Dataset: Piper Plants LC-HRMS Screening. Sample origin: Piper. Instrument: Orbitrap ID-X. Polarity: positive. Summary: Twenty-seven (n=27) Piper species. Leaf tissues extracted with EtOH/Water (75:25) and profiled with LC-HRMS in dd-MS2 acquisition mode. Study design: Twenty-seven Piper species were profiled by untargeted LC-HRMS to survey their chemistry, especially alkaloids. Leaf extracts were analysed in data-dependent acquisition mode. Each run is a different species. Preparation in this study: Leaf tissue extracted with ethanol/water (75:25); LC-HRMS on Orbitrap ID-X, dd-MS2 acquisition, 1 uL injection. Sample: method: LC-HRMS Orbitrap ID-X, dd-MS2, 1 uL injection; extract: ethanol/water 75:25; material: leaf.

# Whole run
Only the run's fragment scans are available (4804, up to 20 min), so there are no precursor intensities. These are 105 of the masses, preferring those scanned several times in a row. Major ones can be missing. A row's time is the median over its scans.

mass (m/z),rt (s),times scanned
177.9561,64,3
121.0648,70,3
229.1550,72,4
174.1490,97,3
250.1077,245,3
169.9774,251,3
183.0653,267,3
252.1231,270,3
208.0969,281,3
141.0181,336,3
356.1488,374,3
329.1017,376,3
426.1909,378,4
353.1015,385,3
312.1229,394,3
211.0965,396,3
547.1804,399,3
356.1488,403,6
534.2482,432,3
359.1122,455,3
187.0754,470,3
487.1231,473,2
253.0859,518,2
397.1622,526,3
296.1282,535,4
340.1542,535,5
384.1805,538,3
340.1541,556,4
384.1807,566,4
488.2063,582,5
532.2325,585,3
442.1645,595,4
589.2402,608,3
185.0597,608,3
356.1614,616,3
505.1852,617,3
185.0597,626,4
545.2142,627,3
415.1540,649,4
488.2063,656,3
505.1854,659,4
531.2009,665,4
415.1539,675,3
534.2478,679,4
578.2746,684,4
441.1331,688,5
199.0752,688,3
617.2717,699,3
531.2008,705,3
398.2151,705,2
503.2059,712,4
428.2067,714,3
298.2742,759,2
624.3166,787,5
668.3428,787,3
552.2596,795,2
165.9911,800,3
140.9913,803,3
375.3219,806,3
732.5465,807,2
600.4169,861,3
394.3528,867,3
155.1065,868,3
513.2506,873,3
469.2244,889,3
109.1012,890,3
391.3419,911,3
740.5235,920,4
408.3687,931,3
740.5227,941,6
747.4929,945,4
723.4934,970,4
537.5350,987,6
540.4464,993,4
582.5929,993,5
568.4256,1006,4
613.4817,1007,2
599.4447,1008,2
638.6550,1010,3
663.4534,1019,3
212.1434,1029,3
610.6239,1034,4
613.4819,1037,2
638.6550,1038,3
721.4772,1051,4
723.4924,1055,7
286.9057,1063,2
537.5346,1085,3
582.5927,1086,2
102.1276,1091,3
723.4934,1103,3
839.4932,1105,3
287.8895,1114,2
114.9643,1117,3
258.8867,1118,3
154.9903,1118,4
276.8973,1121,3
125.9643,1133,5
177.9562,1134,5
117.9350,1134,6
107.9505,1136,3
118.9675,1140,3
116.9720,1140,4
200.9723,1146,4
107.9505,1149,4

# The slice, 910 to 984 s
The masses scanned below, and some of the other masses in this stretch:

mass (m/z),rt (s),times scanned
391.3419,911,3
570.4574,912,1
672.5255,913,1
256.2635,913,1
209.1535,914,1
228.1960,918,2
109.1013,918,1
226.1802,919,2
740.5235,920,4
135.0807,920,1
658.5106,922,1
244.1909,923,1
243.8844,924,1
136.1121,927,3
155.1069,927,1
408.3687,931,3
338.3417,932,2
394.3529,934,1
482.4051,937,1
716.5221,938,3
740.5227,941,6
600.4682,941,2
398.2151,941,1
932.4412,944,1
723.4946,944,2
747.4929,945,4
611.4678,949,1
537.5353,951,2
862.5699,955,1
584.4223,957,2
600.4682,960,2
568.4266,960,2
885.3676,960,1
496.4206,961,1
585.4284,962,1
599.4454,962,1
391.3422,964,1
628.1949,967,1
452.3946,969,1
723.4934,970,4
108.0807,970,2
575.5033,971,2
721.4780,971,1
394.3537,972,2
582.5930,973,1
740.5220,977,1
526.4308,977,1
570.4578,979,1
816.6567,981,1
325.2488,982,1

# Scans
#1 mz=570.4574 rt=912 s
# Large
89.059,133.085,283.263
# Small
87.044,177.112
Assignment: C29H64NO9+; most likely C29H60O9 as [M+NH4]+. No structure assigned. (p = 0.93).
Fragment ions:
m/z 87.044 C4H7O2+
m/z 89.059 C4H9O2+
m/z 133.085 C6H13O3+
m/z 177.112 C8H17O4+
m/z 283.263 C18H35O2+
Structure candidates for C29H60O9 [M+NH4]+, most likely first:
CCCCCCCCCCCC(C)OCCOCCOCCOCCOCCOCCOCCOCCO: 0.26
CCCCCCCCCCCCCOCCOCCOCCOCCOCCOCCOCCOCCO: 0.14
CCCCCCCCCCC(CC)OCCOCCOCCOCCOCCOCCOCCOCCO (in silico): 0.04
CCCCCCC(CCCCCC)OCCOCCOCCOCCOCCOCCOCCOCCO (in silico): 0.03
something else: 0.53

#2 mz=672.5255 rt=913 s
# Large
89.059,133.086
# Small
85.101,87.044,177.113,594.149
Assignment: C34H74NO11+; most likely C34H70O11 as [M+NH4]+. No structure assigned. (p = 0.91).
Fragment ions:
m/z 87.044 C4H7O2+
m/z 89.059 C4H9O2+
m/z 133.086 C6H13O3+
m/z 177.113 C8H17O4+
Structure candidates for C34H70O11 [M+NH4]+, most likely first:
CCCCCCCCCCCCCCOCCOCCOCCOCCOCCOCCOCCOCCOCCOCCO: 0.28
CCCCCCCCCCCCC(C)OCCOCCOCCOCCOCCOCCOCCOCCOCCOCCO (in silico): 0.05
something else: 0.67

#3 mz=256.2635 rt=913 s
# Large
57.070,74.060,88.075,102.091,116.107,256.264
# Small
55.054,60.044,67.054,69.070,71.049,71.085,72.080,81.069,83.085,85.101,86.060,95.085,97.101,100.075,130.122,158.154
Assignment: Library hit: Palmitamide; C16H33NO; [M+H]+; CCCCCCCCCCCCCCCC(N)=O. In shorthand, FA 16:0 amide. Branching and double-bond position are not determined by this spectrum.
Fragment ions:
m/z 55.054 C4H7+
m/z 57.070 C4H9+
m/z 67.054 C5H7+
m/z 69.070 C5H9+
m/z 71.049 C4H7O+
m/z 71.085 C5H11+
m/z 74.060 C3H8NO+
m/z 81.069 C6H9+
m/z 83.085 C6H11+
m/z 85.101 C6H13+
m/z 86.060 C4H8NO+
m/z 88.075 C4H10NO+
m/z 95.085 C7H11+
m/z 97.101 C7H13+
m/z 100.075 C5H10NO+
m/z 102.091 C5H12NO+
m/z 116.107 C6H14NO+
m/z 130.122 C7H16NO+
m/z 256.264 precursor

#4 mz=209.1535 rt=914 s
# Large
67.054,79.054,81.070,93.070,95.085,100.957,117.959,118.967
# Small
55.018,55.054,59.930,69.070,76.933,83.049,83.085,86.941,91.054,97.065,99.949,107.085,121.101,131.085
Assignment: Composition C13H21O2+; not identified further. (p = 1.00).
Fragment ions:
m/z 55.018 C3H3O+
m/z 55.054 C4H7+
m/z 67.054 C5H7+
m/z 69.070 C5H9+
m/z 79.054 C6H7+
m/z 81.070 C6H9+
m/z 83.049 C5H7O+
m/z 83.085 C6H11+
m/z 91.054 C7H7+
m/z 93.070 C7H9+
m/z 95.085 C7H11+
m/z 97.065 C6H9O+
m/z 107.085 C8H11+
m/z 121.101 C9H13+
m/z 131.085 C10H11+

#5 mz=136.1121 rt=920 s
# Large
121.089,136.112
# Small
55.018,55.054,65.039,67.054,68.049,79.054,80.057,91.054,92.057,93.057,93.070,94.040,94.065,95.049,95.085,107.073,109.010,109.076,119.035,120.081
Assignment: Composition C9H14N+; not identified further. (p = 1.00).
Fragment ions:
m/z 55.054 C4H7+
m/z 67.054 C5H7+
m/z 68.049 C4H6N+
m/z 79.054 C6H7+
m/z 91.054 C7H7+
m/z 93.070 C7H9+
m/z 95.085 C7H11+
m/z 120.081 C8H10N+
m/z 121.089 C8H11N+•
m/z 136.112 precursor

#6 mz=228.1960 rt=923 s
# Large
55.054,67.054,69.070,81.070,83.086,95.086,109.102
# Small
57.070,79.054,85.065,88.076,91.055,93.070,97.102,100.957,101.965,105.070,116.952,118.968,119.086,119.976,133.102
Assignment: Composition C13H26NO2+; not identified further. (p = 1.00).
Fragment ions:
m/z 55.054 C4H7+
m/z 57.070 C4H9+
m/z 67.054 C5H7+
m/z 69.070 C5H9+
m/z 79.054 C6H7+
m/z 81.070 C6H9+
m/z 83.086 C6H11+
m/z 85.065 C5H9O+
m/z 88.076 C4H10NO+
m/z 91.055 C7H7+
m/z 93.070 C7H9+
m/z 95.086 C7H11+
m/z 97.102 C7H13+
m/z 105.070 C8H9+
m/z 109.102 C8H13+

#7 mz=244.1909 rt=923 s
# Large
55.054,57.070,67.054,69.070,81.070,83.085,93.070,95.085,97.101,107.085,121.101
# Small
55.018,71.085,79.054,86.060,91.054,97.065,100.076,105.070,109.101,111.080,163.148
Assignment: Composition C13H26NO3+; not identified further. (p = 1.00).
Fragment ions:
m/z 55.054 C4H7+
m/z 57.070 C4H9+
m/z 67.054 C5H7+
m/z 69.070 C5H9+
m/z 71.085 C5H11+
m/z 79.054 C6H7+
m/z 81.070 C6H9+
m/z 83.085 C6H11+
m/z 91.054 C7H7+
m/z 93.070 C7H9+
m/z 95.085 C7H11+
m/z 97.065 C6H9O+
m/z 97.101 C7H13+
m/z 100.076 C5H10NO+
m/z 107.085 C8H11+
m/z 111.080 C7H11O+
m/z 121.101 C9H13+
m/z 163.148 C12H19+

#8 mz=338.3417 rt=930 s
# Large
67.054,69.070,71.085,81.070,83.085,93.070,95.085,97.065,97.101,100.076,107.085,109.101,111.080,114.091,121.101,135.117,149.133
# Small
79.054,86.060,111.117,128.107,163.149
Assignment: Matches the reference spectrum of FA 22:1 amide: C22H43NO, ion [M+H]+. Double-bond position and branching are not determined.
Fragment ions:
m/z 67.054 C5H7+
m/z 69.070 C5H9+
m/z 71.085 C5H11+
m/z 81.070 C6H9+
m/z 83.085 C6H11+
m/z 86.060 C4H8NO+
m/z 93.070 C7H9+
m/z 95.085 C7H11+
m/z 97.065 C6H9O+
m/z 97.101 C7H13+
m/z 100.076 C5H10NO+
m/z 107.085 C8H11+
m/z 109.101 C8H13+
m/z 111.080 C7H11O+
m/z 111.117 C8H15+
m/z 114.091 C6H12NO+
m/z 121.101 C9H13+
m/z 128.107 C7H14NO+
m/z 135.117 C10H15+
m/z 149.133 C11H17+
m/z 163.149 C12H19+

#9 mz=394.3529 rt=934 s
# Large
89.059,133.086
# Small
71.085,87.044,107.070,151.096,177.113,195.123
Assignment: C21H48NO5+; most likely C21H44O5 as [M+NH4]+. No structure assigned. (p = 0.97). Likely class: Organooxygen compounds.
Fragment ions:
m/z 107.070 C4H11O3+
m/z 151.096 C6H15O4+
m/z 195.123 C8H19O5+
Structure candidates for C21H44O5 [M+NH4]+, most likely first:
2-[2-[2-(2-tridecoxyethoxy)ethoxy]ethoxy]ethanol, CCCCCCCCCCCCCOCCOCCOCCOCCO: 0.13
2-[2-[2-(2-tridecan-7-yloxyethoxy)ethoxy]ethoxy]ethanol, CCCCCCC(CCCCCC)OCCOCCOCCOCCO: 0.06
CCCCCCCCCCCC(C)OCCOCCOCCOCCO (in silico): 0.04
something else: 0.77

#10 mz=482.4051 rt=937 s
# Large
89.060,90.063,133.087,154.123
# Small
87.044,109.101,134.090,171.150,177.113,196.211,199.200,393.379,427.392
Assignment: Tentative composition C25H56NO7+. This spectrum alone may not be enough to confirm it. (p = 0.79).
Fragment ions:
m/z 109.101 C8H13+
Structure candidates for C25H52O7 [M+NH4]+, most likely first:
CCCCCCCCCCCCCOCCOCCOCCOCCOCCOCCO: 0.18
CCCCCCCCCCCC(C)OCCOCCOCCOCCOCCOCCO (in silico): 0.04
something else: 0.78

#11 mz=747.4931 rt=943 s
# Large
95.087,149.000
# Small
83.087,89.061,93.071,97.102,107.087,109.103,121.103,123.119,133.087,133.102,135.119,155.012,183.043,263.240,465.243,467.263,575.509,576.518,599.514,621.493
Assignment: Composition C41H73NaO8P+; not identified further. Another ion of the same compound would help confirm this. (p = 0.92).
Fragment ions:
m/z 183.043 C12H7O2+

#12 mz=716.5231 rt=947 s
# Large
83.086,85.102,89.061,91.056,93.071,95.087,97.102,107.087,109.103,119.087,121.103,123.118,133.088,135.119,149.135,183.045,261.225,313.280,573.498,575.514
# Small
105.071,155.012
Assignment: Tentative composition C39H75NO8P+.

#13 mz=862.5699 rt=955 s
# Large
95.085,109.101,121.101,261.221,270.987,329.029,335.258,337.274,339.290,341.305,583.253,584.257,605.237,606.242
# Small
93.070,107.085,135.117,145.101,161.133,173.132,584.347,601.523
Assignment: Low-mass fragments fit 173.132 C13H17+, 161.133 C12H17+, 145.101 C11H13+, 121.101 C9H13+, 109.101 C8H13+, 107.085 C8H11+, 95.085 C7H11+, 93.070 C7H9+.

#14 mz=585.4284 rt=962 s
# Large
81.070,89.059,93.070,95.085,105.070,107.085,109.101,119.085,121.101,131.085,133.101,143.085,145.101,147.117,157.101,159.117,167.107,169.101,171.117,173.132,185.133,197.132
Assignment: Formula C40H56O3, ion [M+H]+. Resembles Antheraxanthin (CC(C=CC=C(C)C=CC1=C(C)CC(O)CC1(C)C)=CC=CC=C(C)C=CC=C(C)C=CC12OC1(C)CC(O)CC2(C)C) but not peak for peak; possibly an isomer.
Fragment ions:
m/z 93.070 C7H9+
m/z 95.085 C7H11+
m/z 105.070 C8H9+
m/z 107.085 C8H11+
m/z 109.101 C8H13+
m/z 119.085 C9H11+
m/z 121.101 C9H13+
m/z 131.085 C10H11+
m/z 133.101 C10H13+
m/z 143.085 C11H11+
m/z 145.101 C11H13+
m/z 147.117 C11H15+
m/z 157.101 C12H13+
m/z 159.117 C12H15+
m/z 169.101 C13H13+
m/z 171.117 C13H15+
m/z 173.132 C13H17+
m/z 185.133 C14H17+
m/z 197.132 C15H17+

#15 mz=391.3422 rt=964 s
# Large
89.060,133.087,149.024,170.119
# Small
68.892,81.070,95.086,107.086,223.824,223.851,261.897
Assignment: Composition C22H47O5+; not identified further. Another ion of the same compound would help confirm this. (p = 0.91).
Fragment ions:
m/z 81.070 C6H9+
m/z 95.086 C7H11+
m/z 107.086 C8H11+

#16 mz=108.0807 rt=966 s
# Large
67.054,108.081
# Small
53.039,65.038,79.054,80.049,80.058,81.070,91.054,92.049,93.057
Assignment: Composition C7H10N+; not identified further. (p = 1.00). Likely class: Pyridines and derivatives.
Fragment ions:
m/z 65.038 C5H5+
m/z 67.054 C5H7+
m/z 79.054 C6H7+
m/z 80.049 C5H6N+
m/z 92.049 C6H6N+
m/z 93.057 C6H7N+•
m/z 108.081 precursor

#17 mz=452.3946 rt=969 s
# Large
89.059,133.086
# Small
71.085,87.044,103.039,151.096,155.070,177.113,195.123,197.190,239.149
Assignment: [M+NH4]+ of C24H50O6; a weak lead is CCCCCCCCCCCCCCOCCOCCOCCOCCOCCO or something close to it. (p = 0.52). Likely class: Organooxygen compounds.
Fragment ions:
m/z 195.123 C8H19O5+
m/z 239.149 C10H23O6+
Structure candidates for C24H50O6 [M+NH4]+, most likely first:
CCCCCCCCCCCCCCOCCOCCOCCOCCOCCO: 0.43
something else: 0.57

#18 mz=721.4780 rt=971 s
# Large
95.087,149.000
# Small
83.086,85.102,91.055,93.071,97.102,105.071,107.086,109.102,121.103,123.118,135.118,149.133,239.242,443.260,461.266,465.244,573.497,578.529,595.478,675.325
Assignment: Composition C39H71NaO8P+; not identified further. Another ion of the same compound would help confirm this. (p = 0.94).
Fragment ions:
m/z 83.086 C6H11+

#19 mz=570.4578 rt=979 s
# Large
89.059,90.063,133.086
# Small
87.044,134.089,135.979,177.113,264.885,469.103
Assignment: C29H64NO9+; most likely C29H60O9 as [M+NH4]+. No structure assigned. (p = 0.94). Likely class: Organooxygen compounds.
Fragment ions:
m/z 87.044 C4H7O2+
m/z 89.059 C4H9O2+
m/z 133.086 C6H13O3+
m/z 177.113 C8H17O4+
Structure candidates for C29H60O9 [M+NH4]+, most likely first:
CCCCCCCCCCCC(C)OCCOCCOCCOCCOCCOCCOCCOCCO: 0.26
CCCCCCCCCCCCCOCCOCCOCCOCCOCCOCCOCCOCCO: 0.14
CCCCCCCCCCC(CC)OCCOCCOCCOCCOCCOCCOCCOCCO (in silico): 0.04
CCCCCCC(CCCCCC)OCCOCCOCCOCCOCCOCCOCCOCCO (in silico): 0.03
something else: 0.53

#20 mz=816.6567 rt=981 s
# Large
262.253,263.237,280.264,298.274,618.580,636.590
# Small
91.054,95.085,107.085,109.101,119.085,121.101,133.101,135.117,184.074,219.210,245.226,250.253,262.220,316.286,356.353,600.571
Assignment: [M+H]+ of HexCer 40:1;O4, C46H89NO10. (p = 0.91).
Fragment ions:
m/z 95.085 C7H11+
m/z 107.085 C8H11+
m/z 109.101 C8H13+
m/z 119.085 C9H11+
m/z 121.101 C9H13+
m/z 133.101 C10H13+
m/z 135.117 C10H15+
m/z 219.210 C16H27+
m/z 245.226 C18H29+
m/z 250.253 C17H32N+
m/z 262.253 C18H32N+
m/z 263.237 C18H31O+
m/z 280.264 C18H34NO+
m/z 298.274 C18H36NO2+
m/z 618.580 C40H76NO3+
m/z 636.590 C40H78NO4+

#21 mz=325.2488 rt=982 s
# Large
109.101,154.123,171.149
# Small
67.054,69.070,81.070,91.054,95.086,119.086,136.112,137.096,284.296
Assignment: C18H33N2O3+; most likely C18H32N2O3 as [M+H]+. No structure assigned. (p = 0.86).
Fragment ions:
m/z 67.054 C5H7+
m/z 109.101 C8H13+
m/z 154.123 C9H16NO+
m/z 171.149 C9H19N2O+

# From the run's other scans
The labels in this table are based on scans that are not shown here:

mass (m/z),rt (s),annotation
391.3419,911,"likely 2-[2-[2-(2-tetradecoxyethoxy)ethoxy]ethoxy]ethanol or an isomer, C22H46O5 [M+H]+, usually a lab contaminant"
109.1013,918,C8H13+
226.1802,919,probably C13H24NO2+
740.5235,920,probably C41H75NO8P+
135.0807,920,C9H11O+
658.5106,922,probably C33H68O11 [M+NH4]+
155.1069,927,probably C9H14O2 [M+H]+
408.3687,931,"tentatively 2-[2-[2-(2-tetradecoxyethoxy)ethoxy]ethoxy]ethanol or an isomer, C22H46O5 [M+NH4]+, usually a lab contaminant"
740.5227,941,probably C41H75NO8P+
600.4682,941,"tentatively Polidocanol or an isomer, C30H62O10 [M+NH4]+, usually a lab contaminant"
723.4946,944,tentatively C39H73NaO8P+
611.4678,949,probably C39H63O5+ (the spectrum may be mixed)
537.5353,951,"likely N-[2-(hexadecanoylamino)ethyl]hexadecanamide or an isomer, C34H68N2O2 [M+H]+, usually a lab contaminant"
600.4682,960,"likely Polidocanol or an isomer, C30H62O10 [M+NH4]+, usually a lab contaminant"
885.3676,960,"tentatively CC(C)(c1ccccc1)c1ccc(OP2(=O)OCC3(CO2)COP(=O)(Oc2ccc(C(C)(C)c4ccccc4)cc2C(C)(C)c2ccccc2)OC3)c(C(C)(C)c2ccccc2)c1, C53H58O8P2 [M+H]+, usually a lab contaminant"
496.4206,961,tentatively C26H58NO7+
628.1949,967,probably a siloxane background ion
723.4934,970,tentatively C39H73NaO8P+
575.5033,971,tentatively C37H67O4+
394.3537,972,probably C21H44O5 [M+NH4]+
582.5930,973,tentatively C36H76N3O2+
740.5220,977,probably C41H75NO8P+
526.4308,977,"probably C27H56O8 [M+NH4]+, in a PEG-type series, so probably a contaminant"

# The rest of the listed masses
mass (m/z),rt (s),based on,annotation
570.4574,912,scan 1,probably C29H60O9 [M+NH4]+
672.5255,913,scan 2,probably C34H70O11 [M+NH4]+
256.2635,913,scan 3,"putatively Palmitamide or an isomer, C16H33NO [M+H]+, usually a lab contaminant"
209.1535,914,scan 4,C13H21O2+
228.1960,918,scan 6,C13H26NO2+
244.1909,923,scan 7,C13H26NO3+
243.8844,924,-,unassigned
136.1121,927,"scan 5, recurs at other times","C9H14N+ (perhaps background, or a peak's tail)"
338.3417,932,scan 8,"putatively FA 22:1 amide, C22H43NO [M+H]+, usually a lab contaminant"
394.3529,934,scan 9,probably C21H44O5 [M+NH4]+
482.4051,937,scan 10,"tentatively C25H56NO7+, in a PEG-type series, so probably a contaminant"
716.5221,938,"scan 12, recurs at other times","tentatively C39H75NO8P+ (perhaps background, or a peak's tail)"
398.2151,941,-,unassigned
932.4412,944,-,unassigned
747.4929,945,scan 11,probably C41H73NaO8P+
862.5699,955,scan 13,unassigned
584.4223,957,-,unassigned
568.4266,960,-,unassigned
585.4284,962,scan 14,"tentatively Antheraxanthin or an isomer, C40H56O3 [M+H]+"
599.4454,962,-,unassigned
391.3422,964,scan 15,probably C22H47O5+
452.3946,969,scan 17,"tentatively CCCCCCCCCCCCCCOCCOCCOCCOCCOCCO or an isomer, C24H50O6 [M+NH4]+, usually a lab contaminant"
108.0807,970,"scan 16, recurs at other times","C7H10N+ (perhaps background, or a peak's tail)"
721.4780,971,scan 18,probably C39H71NaO8P+
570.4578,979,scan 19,"probably C29H60O9 [M+NH4]+, in a PEG-type series, so probably a contaminant"
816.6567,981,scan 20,"HexCer 40:1;O4, C46H89NO10 [M+H]+"
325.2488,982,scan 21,probably C18H32N2O3 [M+H]+